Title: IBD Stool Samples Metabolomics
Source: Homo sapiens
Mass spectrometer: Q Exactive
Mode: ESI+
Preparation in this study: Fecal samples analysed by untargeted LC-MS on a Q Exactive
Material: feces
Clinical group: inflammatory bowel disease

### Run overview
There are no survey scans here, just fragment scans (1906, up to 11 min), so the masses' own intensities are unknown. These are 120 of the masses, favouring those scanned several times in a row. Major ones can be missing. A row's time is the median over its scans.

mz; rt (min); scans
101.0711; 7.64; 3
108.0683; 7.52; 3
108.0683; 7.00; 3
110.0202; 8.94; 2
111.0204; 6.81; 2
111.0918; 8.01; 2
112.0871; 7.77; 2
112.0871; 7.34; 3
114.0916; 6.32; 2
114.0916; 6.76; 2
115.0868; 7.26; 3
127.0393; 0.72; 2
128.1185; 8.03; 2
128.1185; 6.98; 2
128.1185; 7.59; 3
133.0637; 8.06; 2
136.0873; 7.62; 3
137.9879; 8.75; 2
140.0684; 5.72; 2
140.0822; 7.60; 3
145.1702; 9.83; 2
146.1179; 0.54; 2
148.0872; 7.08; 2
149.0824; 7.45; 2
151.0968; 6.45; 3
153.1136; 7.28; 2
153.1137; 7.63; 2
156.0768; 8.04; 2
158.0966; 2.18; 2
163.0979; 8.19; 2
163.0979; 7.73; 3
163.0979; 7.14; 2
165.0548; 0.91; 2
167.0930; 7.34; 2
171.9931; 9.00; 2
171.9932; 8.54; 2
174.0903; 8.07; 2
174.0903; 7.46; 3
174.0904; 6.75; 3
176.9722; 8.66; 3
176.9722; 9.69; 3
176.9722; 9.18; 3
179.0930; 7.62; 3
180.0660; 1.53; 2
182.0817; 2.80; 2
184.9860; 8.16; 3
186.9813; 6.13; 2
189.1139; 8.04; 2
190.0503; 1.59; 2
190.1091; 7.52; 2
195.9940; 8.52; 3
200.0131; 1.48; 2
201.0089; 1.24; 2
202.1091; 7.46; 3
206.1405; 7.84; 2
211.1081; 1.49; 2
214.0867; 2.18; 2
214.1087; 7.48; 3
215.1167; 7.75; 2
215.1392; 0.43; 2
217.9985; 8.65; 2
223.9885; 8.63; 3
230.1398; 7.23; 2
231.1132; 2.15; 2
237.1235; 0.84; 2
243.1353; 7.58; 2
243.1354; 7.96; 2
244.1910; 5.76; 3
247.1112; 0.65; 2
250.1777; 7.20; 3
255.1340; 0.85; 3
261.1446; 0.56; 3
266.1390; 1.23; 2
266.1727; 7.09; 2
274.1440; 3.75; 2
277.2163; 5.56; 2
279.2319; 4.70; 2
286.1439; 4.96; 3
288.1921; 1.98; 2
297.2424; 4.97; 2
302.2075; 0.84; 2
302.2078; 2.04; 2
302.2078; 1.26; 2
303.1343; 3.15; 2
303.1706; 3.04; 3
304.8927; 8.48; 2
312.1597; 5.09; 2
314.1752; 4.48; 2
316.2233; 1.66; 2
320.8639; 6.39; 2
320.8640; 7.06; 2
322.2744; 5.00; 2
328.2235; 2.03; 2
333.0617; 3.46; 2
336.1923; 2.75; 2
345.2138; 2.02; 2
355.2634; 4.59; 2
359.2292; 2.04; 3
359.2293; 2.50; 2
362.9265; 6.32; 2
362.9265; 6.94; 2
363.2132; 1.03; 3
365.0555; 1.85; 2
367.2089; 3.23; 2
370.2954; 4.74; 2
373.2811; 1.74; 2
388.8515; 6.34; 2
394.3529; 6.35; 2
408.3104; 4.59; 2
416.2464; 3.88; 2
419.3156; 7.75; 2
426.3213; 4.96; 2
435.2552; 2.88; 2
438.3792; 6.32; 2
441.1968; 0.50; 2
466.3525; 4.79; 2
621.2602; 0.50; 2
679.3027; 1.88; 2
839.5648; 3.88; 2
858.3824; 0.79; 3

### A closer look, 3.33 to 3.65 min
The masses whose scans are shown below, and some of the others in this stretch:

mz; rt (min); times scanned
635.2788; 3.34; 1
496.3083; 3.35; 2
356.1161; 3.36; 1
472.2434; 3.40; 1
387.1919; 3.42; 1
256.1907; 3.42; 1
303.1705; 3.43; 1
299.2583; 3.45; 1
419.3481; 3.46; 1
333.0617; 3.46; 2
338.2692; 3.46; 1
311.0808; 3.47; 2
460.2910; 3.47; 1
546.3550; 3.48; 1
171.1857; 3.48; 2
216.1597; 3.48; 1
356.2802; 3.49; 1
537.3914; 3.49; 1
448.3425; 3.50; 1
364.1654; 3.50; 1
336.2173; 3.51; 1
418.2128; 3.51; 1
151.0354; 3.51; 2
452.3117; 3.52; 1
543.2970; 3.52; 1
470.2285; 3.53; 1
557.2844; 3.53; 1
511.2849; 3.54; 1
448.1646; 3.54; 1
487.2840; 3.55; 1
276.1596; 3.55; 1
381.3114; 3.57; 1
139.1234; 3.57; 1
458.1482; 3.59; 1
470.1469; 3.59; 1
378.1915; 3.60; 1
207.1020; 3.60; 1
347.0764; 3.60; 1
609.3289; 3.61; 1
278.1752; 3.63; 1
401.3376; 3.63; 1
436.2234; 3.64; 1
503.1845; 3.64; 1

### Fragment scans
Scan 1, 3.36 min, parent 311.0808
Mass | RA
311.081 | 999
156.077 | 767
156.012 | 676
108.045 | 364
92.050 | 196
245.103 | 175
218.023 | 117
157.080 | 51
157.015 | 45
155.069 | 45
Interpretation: Sulfadimethoxine, C12H14N4O4S, [M+H]+, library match (level 2). SMILES COc1cc(NS(=O)(=O)c2ccc(N)cc2)nc(OC)n1 The isomer Sulfadoxine (COc1ncnc(NS(=O)(=O)c2ccc(N)cc2)c1OC) fits about as well.
Peak assignments:
  m/z 92.050 C6H6N+
  m/z 108.045 C6H6NO+
  m/z 156.012 C6H6NO2S+
  m/z 156.077 C6H10N3O2+
  m/z 218.023 C6H8N3O4S+ (loss of C6H7N)
  m/z 245.103 C12H13N4O2+ (loss of H2O2S)
  m/z 311.081 C12H15N4O4S+ precursor

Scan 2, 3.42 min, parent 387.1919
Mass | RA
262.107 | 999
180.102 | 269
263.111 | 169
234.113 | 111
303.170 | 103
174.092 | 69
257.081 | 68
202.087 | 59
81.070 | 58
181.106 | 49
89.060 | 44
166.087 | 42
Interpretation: Tentative composition C21H27N2O5+.
Peak assignments:
  m/z 81.070 C6H9+
  m/z 166.087 C9H12NO2+
  m/z 174.092 C11H12NO+
  m/z 180.102 C10H14NO2+
  m/z 202.087 C12H12NO2+
  m/z 234.113 C13H16NO3+
  m/z 257.081 C15H13O4+
  m/z 262.107 C14H16NO4+
  m/z 303.170 C17H23N2O3+ (loss of C4H4O2)

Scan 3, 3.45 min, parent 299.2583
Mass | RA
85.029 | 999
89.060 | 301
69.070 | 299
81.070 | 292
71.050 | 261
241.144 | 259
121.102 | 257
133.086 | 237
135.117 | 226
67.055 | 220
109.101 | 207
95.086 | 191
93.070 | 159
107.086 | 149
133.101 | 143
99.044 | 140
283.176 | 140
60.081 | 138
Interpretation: Low-mass fragments fit 133.086 C6H13O3+, 109.101 C8H13+, 99.044 C5H7O2+, 95.086 C7H11+, 93.070 C7H9+, 89.060 C4H9O2+, 85.029 C4H5O2+, 81.070 C6H9+, 71.050 C4H7O+, 69.070 C5H9+, 67.055 C5H7+, 60.081 C3H10N+. No formula scored well. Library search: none.

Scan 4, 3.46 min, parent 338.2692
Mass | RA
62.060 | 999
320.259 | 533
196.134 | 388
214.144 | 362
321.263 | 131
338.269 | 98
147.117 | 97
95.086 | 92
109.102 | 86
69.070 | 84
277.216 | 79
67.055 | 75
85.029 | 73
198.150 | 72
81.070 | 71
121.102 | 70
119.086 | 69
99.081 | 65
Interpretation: Composition C20H36NO3+; not identified further.
Peak assignments:
  m/z 62.060 C2H8NO+
  m/z 67.055 C5H7+
  m/z 69.070 C5H9+
  m/z 81.070 C6H9+
  m/z 85.029 C4H5O2+
  m/z 95.086 C7H11+
  m/z 99.081 C6H11O+
  m/z 109.102 C8H13+
  m/z 119.086 C9H11+
  m/z 121.102 C9H13+
  m/z 147.117 C11H15+
  m/z 196.134 C11H18NO2+
  m/z 198.150 C11H20NO2+
  m/z 214.144 C11H20NO3+
  m/z 277.216 C18H29O2+ (loss of C2H7NO)
  m/z 320.259 C20H34NO2+ (loss of H2O)
  m/z 338.269 C20H36NO3+ precursor

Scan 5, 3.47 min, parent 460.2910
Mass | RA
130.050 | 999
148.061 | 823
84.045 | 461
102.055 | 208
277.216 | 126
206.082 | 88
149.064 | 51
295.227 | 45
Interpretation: Ion C23H42NO8+, likely [M+H]+ of C23H41NO8; structure open.
Peak assignments:
  m/z 84.045 C4H6NO+
  m/z 102.055 C4H8NO2+
  m/z 130.050 C5H8NO3+
  m/z 148.061 C5H10NO4+
  m/z 206.082 C11H12NO3+
  m/z 277.216 C18H29O2+
  m/z 295.227 C18H31O3+

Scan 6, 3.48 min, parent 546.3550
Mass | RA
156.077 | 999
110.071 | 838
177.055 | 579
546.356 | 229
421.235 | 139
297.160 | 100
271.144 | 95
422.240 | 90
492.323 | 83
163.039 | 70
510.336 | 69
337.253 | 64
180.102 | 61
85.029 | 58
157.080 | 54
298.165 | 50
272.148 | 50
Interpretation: Likely His-CA, CC(CCC(=O)NC(Cc1cnc[nH]1)C(=O)O)C1CCC2C3C(O)CC4CC(O)CCC4(C)C3CC(O)C12C or a close isomer (C30H47N3O6, [M+H]+).
Peak assignments:
  m/z 85.029 C4H5O2+
  m/z 110.071 C5H8N3+
  m/z 156.077 C6H10N3O2+
  m/z 163.039 C9H7O3+
  m/z 177.055 C10H9O3+
  m/z 180.102 C10H14NO2+
  m/z 271.144 C16H19N2O2+
  m/z 297.160 C18H21N2O2+
  m/z 298.165 C15H24NO5+
  m/z 337.253 C24H33O+
  m/z 421.235 C22H33N2O6+
  m/z 492.323 C30H42N3O3+ (loss of 3 H2O)
  m/z 546.356 C30H48N3O6+ precursor
Structure candidates for C30H47N3O6 [M+H]+, most likely first:
  His-CA, CC(CCC(=O)NC(Cc1cnc[nH]1)C(=O)O)C1CCC2C3C(O)CC4CC(O)CCC4(C)C3CC(O)C12C (0.20)
  CC(CCC(=O)NC(Cc1c[nH]cn1)C(=O)O)C1C(O)CC2C3C(O)CC4CC(O)CCC4(C)C3CCC21C (in silico) (0.03)
  His-bMCA, CC(CCC(=O)NC(Cc1cnc[nH]1)C(=O)O)C1CCC2C3C(O)C(O)C4CC(O)CCC4(C)C3CCC12C (in silico) (0.03)
  none of these (0.74)

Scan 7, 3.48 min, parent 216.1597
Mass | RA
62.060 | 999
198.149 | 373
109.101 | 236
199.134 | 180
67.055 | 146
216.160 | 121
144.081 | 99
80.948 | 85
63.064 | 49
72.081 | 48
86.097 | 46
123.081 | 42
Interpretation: Composition C11H22NO3+; not identified further.
Peak assignments:
  m/z 62.060 C2H8NO+
  m/z 67.055 C5H7+
  m/z 72.081 C4H10N+
  m/z 86.097 C5H12N+
  m/z 109.101 C8H13+
  m/z 123.081 C8H11O+
  m/z 198.149 C11H20NO2+ (loss of H2O)
  m/z 199.134 C11H19O3+ (loss of NH3)
  m/z 216.160 C11H22NO3+ precursor

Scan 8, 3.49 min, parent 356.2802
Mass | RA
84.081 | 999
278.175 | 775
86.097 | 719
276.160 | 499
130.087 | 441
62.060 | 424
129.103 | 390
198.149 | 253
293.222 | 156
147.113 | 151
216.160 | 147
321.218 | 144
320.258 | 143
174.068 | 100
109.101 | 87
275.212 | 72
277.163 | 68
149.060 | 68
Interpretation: Tentative composition C20H38NO4+.
Peak assignments:
  m/z 62.060 C2H8NO+
  m/z 84.081 C5H10N+
  m/z 86.097 C5H12N+
  m/z 109.101 C8H13+
  m/z 130.087 C6H12NO2+
  m/z 149.060 C9H9O2+
  m/z 198.149 C11H20NO2+
  m/z 216.160 C11H22NO3+
  m/z 320.258 C20H34NO2+ (loss of 2 H2O)

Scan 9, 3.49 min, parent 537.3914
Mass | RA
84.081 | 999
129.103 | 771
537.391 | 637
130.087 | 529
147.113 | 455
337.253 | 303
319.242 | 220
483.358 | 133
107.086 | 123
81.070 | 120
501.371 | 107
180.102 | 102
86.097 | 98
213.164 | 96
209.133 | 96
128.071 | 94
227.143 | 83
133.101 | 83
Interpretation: Formula C30H52N2O6, ion [M+H]+. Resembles Lys-CA (CC(CCC(=O)NC(CCCCN)C(=O)O)C1CCC2C3C(O)CC4CC(O)CCC4(C)C3CC(O)C12C) but not peak for peak; possibly an isomer.
Peak assignments:
  m/z 81.070 C6H9+
  m/z 84.081 C5H10N+
  m/z 86.097 C5H12N+
  m/z 107.086 C8H11+
  m/z 128.071 C6H10NO2+
  m/z 129.103 C6H13N2O+
  m/z 130.087 C6H12NO2+
  m/z 133.101 C10H13+
  m/z 147.113 C6H15N2O2+
  m/z 209.133 C16H17+
  m/z 213.164 C16H21+
  m/z 227.143 C16H19O+
  m/z 483.358 C30H47N2O3+ (loss of 3 H2O)
  m/z 501.371 C30H49N2O4+ (loss of 2 H2O)
  m/z 537.391 C30H53N2O6+ precursor

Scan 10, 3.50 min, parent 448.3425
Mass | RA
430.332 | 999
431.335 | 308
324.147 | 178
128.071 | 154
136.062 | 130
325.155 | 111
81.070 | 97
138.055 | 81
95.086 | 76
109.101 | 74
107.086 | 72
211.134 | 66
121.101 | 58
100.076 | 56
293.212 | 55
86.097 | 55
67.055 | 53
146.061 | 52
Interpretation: Tentative composition C27H46NO4+.
Peak assignments:
  m/z 67.055 C5H7+
  m/z 81.070 C6H9+
  m/z 86.097 C5H12N+
  m/z 95.086 C7H11+
  m/z 100.076 C5H10NO+
  m/z 107.086 C8H11+
  m/z 109.101 C8H13+
  m/z 121.101 C9H13+
  m/z 128.071 C6H10NO2+
  m/z 138.055 C7H8NO2+
  m/z 146.061 C9H8NO+
  m/z 211.134 C12H19O3+
  m/z 293.212 C18H29O3+
  m/z 430.332 C27H44NO3+ (loss of H2O)

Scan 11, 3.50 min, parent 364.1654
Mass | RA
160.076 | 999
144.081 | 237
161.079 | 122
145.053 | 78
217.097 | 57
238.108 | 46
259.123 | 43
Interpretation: Ion C21H22N3O3+, likely [M+H]+ of C21H21N3O3; structure open. Likely class: Indoles and derivatives.
Peak assignments:
  m/z 144.081 C10H10N+
  m/z 160.076 C10H10NO+
  m/z 217.097 C12H13N2O2+
  m/z 259.123 C18H15N2+

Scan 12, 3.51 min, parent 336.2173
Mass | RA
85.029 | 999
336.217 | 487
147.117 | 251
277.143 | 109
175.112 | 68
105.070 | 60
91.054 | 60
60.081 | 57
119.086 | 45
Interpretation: Composition C19H30NO4+; not identified further.
Peak assignments:
  m/z 60.081 C3H10N+
  m/z 85.029 C4H5O2+
  m/z 91.054 C7H7+
  m/z 105.070 C8H9+
  m/z 119.086 C9H11+
  m/z 147.117 C11H15+
  m/z 175.112 C12H15O+
  m/z 277.143 C16H21O4+ (loss of C3H9N)
  m/z 336.217 C19H30NO4+ precursor

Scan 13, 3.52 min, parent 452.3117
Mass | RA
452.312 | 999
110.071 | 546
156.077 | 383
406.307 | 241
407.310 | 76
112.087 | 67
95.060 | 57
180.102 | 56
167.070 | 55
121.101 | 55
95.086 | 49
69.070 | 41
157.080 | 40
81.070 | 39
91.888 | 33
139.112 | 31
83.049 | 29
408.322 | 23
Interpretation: Level 3: related to FA 18:2 amide of histidine, with +H2O2 (+34.0055 Da). So [M+H]+ of C24H41N3O5. The link is tentative.
Peak assignments:
  m/z 81.070 C6H9+
  m/z 95.060 C5H7N2+
  m/z 95.086 C7H11+
  m/z 110.071 C5H8N3+
  m/z 112.087 C5H10N3+
  m/z 156.077 C6H10N3O2+
  m/z 406.307 C23H40N3O3+ (loss of CH2O2)
  m/z 452.312 C24H42N3O5+ precursor

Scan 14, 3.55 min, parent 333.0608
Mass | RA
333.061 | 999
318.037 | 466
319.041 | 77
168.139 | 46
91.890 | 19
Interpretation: Appears at about the same time as scan 1, and the two masses fit one molecule, C12H14N4O4S, as [M+H]+ there and [M+Na]+ here. From this scan alone: Ion C16H13O8+, likely [M+H]+ of C16H12O8; structure open.
Peak assignments:
  m/z 318.037 C15H10O8+•
  m/z 333.061 C16H13O8+ precursor
Structure candidates for C16H12O8 [M+H]+, most likely first:
  Annulatin, COc1c(-c2cc(O)c(O)c(O)c2)oc2cc(O)cc(O)c2c1=O (0.39)
  COc1c(-c2ccc(O)c(O)c2)oc2cc(OO)cc(O)c2c1=O (0.08)
  5,6,8,3',4'-Pentahydroxy-7-methoxyflavone, COc1c(O)c(O)c2c(=O)cc(-c3ccc(O)c(O)c3)oc2c1O (0.03)
  none of these (0.50)

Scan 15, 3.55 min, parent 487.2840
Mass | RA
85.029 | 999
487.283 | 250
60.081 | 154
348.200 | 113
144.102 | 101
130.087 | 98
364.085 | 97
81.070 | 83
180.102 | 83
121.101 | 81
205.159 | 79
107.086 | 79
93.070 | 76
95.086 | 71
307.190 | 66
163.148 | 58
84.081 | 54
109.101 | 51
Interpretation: Ranked ion formulas (unconfirmed): C24H43N2O6S+ 0.70. Under C24H43N2O6S+: peaks explained: 307.190 C18H27O4+, 205.159 C14H21O+, 180.102 C10H14NO2+, 163.148 C12H19+, 144.102 C7H14NO2+, 130.087 C6H12NO2+, 121.101 C9H13+, 109.101 C8H13+, 107.086 C8H11+, 95.086 C7H11+, 93.070 C7H9+, 85.029 C4H5O2+, 84.081 C5H10N+, 81.070 C6H9+, 60.081 C3H10N+. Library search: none.

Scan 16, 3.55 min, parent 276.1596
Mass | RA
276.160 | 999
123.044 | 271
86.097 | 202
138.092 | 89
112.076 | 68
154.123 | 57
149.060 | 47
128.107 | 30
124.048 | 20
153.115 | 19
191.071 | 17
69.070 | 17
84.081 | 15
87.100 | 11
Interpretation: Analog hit: Piperanine | O=C(C=CCCc1ccc2c(c1)OCO2)N1CCCCC1 | [M+H]+ | delta -12.0000 | -C. That gives C16H21NO3 ([M+H]+). The scaffold is a hypothesis.
Peak assignments:
  m/z 69.070 C5H9+
  m/z 84.081 C5H10N+
  m/z 86.097 C5H12N+
  m/z 112.076 C6H10NO+
  m/z 123.044 C7H7O2+
  m/z 128.107 C7H14NO+
  m/z 138.092 C8H12NO+
  m/z 149.060 C9H9O2+
  m/z 154.123 C9H16NO+
  m/z 191.071 C11H11O3+ (loss of C5H11N)
  m/z 276.160 C16H22NO3+ precursor

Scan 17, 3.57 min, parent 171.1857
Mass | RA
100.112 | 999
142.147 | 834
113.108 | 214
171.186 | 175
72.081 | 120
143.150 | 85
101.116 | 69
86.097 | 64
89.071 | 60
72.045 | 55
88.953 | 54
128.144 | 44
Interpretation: Ion C10H23N2+, likely [M+H]+ of C10H22N2; structure open.
Peak assignments:
  m/z 72.081 C4H10N+ (loss of C6H13N)
  m/z 86.097 C5H12N+ (loss of C5H11N)
  m/z 100.112 C6H14N+ (loss of C4H9N)
  m/z 113.108 C6H13N2+ (loss of C4H10)
  m/z 128.144 C8H18N+ (loss of C2H5N)
  m/z 171.186 C10H23N2+ precursor
Structure candidates for C10H22N2 [M+H]+, most likely first:
  N,N,N',N'-tetraethylethene-1,2-diamine, CCN(C=CN(CC)CC)CC (0.17)
  none of these (0.83)

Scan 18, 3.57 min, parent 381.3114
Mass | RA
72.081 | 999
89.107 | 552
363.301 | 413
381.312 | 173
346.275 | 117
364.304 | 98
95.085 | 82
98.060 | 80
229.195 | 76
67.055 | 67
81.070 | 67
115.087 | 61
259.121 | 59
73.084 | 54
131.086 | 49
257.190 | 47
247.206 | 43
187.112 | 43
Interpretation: Ion C22H41N2O3+, likely [M+H]+ of C22H40N2O3; structure open.
Peak assignments:
  m/z 67.055 C5H7+
  m/z 72.081 C4H10N+
  m/z 81.070 C6H9+
  m/z 89.107 C4H13N2+
  m/z 95.085 C7H11+
  m/z 98.060 C5H8NO+
  m/z 115.087 C5H11N2O+
  m/z 131.086 C10H11+
  m/z 187.112 C13H15O+
  m/z 247.206 C17H27O+
  m/z 346.275 C22H36NO2+ (loss of H2O + NH3)
  m/z 363.301 C22H39N2O2+ (loss of H2O)
  m/z 381.312 C22H41N2O3+ precursor
Structure candidates for C22H40N2O3 [M+H]+, most likely first:
  CCCCCC(O)C=CC1CCC(=O)C1CCCCC(=O)NCCCCN (in silico) (0.11)
  none of these (0.89)

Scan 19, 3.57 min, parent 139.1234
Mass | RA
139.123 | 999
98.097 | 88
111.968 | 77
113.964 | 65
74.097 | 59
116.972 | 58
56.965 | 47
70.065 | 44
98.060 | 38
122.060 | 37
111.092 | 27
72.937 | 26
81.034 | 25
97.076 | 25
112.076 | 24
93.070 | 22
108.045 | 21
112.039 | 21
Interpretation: Tentative composition C8H15N2+. This spectrum alone may not be enough to confirm it.

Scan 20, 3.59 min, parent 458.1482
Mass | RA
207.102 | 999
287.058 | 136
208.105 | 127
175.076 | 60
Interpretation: Ion C20H28NO9S+, likely [M+NH4]+ of C20H24O9S; structure open.
Peak assignments:
  m/z 175.076 C11H11O2+
  m/z 207.102 C12H15O3+
  m/z 287.058 C12H15O6S+

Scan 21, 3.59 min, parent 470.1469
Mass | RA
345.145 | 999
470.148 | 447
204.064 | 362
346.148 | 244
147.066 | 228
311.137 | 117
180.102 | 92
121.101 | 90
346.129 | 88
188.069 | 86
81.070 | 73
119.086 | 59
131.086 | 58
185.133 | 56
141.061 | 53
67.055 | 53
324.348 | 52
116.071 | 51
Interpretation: Low-mass fragments fit 147.066 C6H11O4+, 131.086 C10H11+, 121.101 C9H13+, 119.086 C9H11+, 116.071 C5H10NO2+, 81.070 C6H9+, 67.055 C5H7+. No formula scored well. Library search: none.

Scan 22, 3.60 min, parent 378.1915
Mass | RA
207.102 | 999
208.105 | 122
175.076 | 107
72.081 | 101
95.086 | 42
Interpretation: Ion C20H28NO6+, likely [M+NH4]+ of C20H24O6; structure open.
Peak assignments:
  m/z 95.086 C7H11+
  m/z 175.076 C11H11O2+
  m/z 207.102 C12H15O3+
Structure candidates for C20H24O6 [M+NH4]+, most likely first:
  COc1cc(C2CC(C)c3cc(OC)c(O)c(OC)c32)cc(OC)c1O (0.17)
  COc1cc(C=CC(C)c2cc(OC)c(O)c(OC)c2)cc(OC)c1O (0.09)
  COc1cc(C2CCCc3cc(OC)c(O)c(OC)c32)cc(OC)c1O (in silico) (0.03)
  none of these (0.71)

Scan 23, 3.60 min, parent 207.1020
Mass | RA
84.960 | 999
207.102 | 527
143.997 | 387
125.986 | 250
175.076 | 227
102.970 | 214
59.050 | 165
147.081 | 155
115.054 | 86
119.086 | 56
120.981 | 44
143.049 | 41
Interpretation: Probably not a sample metabolite as such: calcium adduct ion, CaC6H19N2O3+. A better scan would help confirm this.

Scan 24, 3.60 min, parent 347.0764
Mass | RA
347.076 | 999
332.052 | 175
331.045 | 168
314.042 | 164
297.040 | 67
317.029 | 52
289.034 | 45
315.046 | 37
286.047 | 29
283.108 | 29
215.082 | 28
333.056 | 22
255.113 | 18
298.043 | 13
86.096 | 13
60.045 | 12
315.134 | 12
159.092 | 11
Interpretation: [M+H]+ of C17H14O8. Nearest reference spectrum Axillarin, COc1c(O)cc2oc(-c3ccc(O)c(O)c3)c(OC)c(=O)c2c1O; the fit is partial, so an isomer is as likely.
Peak assignments:
  m/z 286.047 C15H10O6+•
  m/z 289.034 C14H9O7+ (loss of C3H6O)
  m/z 297.040 C16H9O6+
  m/z 314.042 C16H10O7+•
  m/z 317.029 C15H9O8+ (loss of C2H6)
  m/z 331.045 C16H11O8+ (loss of CH4)
  m/z 332.052 C16H12O8+•
  m/z 347.076 C17H15O8+ precursor

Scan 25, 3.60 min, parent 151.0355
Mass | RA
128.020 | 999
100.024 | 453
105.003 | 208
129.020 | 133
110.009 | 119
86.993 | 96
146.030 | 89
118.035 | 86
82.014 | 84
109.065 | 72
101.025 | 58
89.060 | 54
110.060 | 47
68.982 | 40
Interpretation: Probably not a sample metabolite as such: magnesium adduct ion, MgC5H7N2O2+.

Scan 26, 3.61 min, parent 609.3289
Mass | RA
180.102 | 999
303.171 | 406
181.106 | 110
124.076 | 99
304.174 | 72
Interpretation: Tentative composition C33H45N4O7+. Likely class: Tetrapyrroles and derivatives.
Peak assignments:
  m/z 124.076 C7H10NO+
  m/z 180.102 C10H14NO2+
  m/z 303.171 C17H23N2O3+

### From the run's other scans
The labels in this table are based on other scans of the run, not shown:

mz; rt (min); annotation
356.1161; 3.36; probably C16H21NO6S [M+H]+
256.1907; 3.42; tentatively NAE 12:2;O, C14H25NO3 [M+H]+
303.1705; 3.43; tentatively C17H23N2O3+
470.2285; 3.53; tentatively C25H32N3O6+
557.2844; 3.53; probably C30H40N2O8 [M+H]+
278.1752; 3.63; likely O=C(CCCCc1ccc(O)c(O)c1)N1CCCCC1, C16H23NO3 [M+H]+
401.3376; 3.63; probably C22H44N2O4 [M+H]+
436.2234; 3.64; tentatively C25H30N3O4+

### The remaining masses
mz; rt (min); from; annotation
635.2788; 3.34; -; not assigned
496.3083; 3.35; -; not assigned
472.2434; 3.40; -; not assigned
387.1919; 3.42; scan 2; tentatively C21H27N2O5+
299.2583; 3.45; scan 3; not assigned
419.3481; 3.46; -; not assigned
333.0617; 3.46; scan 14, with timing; probably C16H12O8 [M+H]+, though it may just be [M+Na]+ of the molecule that gives 311.0808 (putatively Sulfadimethoxine or an isomer), often an added standard
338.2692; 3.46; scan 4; C20H36NO3+
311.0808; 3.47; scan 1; putatively Sulfadimethoxine or an isomer, C12H14N4O4S [M+H]+, often an added standard
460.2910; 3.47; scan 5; probably C23H41NO8 [M+H]+
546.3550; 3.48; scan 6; likely His-CA or an isomer, C30H47N3O6 [M+H]+
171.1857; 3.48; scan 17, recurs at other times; probably C10H22N2 [M+H]+ (perhaps background, or a peak's tail)
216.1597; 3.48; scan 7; C11H22NO3+
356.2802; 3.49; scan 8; tentatively C20H38NO4+
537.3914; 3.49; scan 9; tentatively Lys-CA or an isomer, C30H52N2O6 [M+H]+
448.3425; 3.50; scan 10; tentatively C27H46NO4+
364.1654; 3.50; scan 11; probably C21H21N3O3 [M+H]+
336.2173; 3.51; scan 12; C19H30NO4+
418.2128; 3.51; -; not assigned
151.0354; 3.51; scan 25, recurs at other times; probably a magnesium adduct ion (perhaps background, or a peak's tail)
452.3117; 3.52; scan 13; probably C24H41N3O5 [M+H]+
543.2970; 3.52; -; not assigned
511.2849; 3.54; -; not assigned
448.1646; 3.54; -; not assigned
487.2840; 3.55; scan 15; not assigned
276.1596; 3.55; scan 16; probably C16H21NO3 [M+H]+
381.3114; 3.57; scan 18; probably C22H40N2O3 [M+H]+
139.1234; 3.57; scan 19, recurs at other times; tentatively C8H15N2+ (perhaps background, or a peak's tail)
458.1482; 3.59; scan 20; probably C20H24O9S [M+NH4]+
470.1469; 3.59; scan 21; not assigned
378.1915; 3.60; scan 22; probably C20H24O6 [M+NH4]+
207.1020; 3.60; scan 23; probably a calcium adduct ion
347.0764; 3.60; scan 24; tentatively Axillarin or an isomer, C17H14O8 [M+H]+
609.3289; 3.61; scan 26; tentatively C33H45N4O7+
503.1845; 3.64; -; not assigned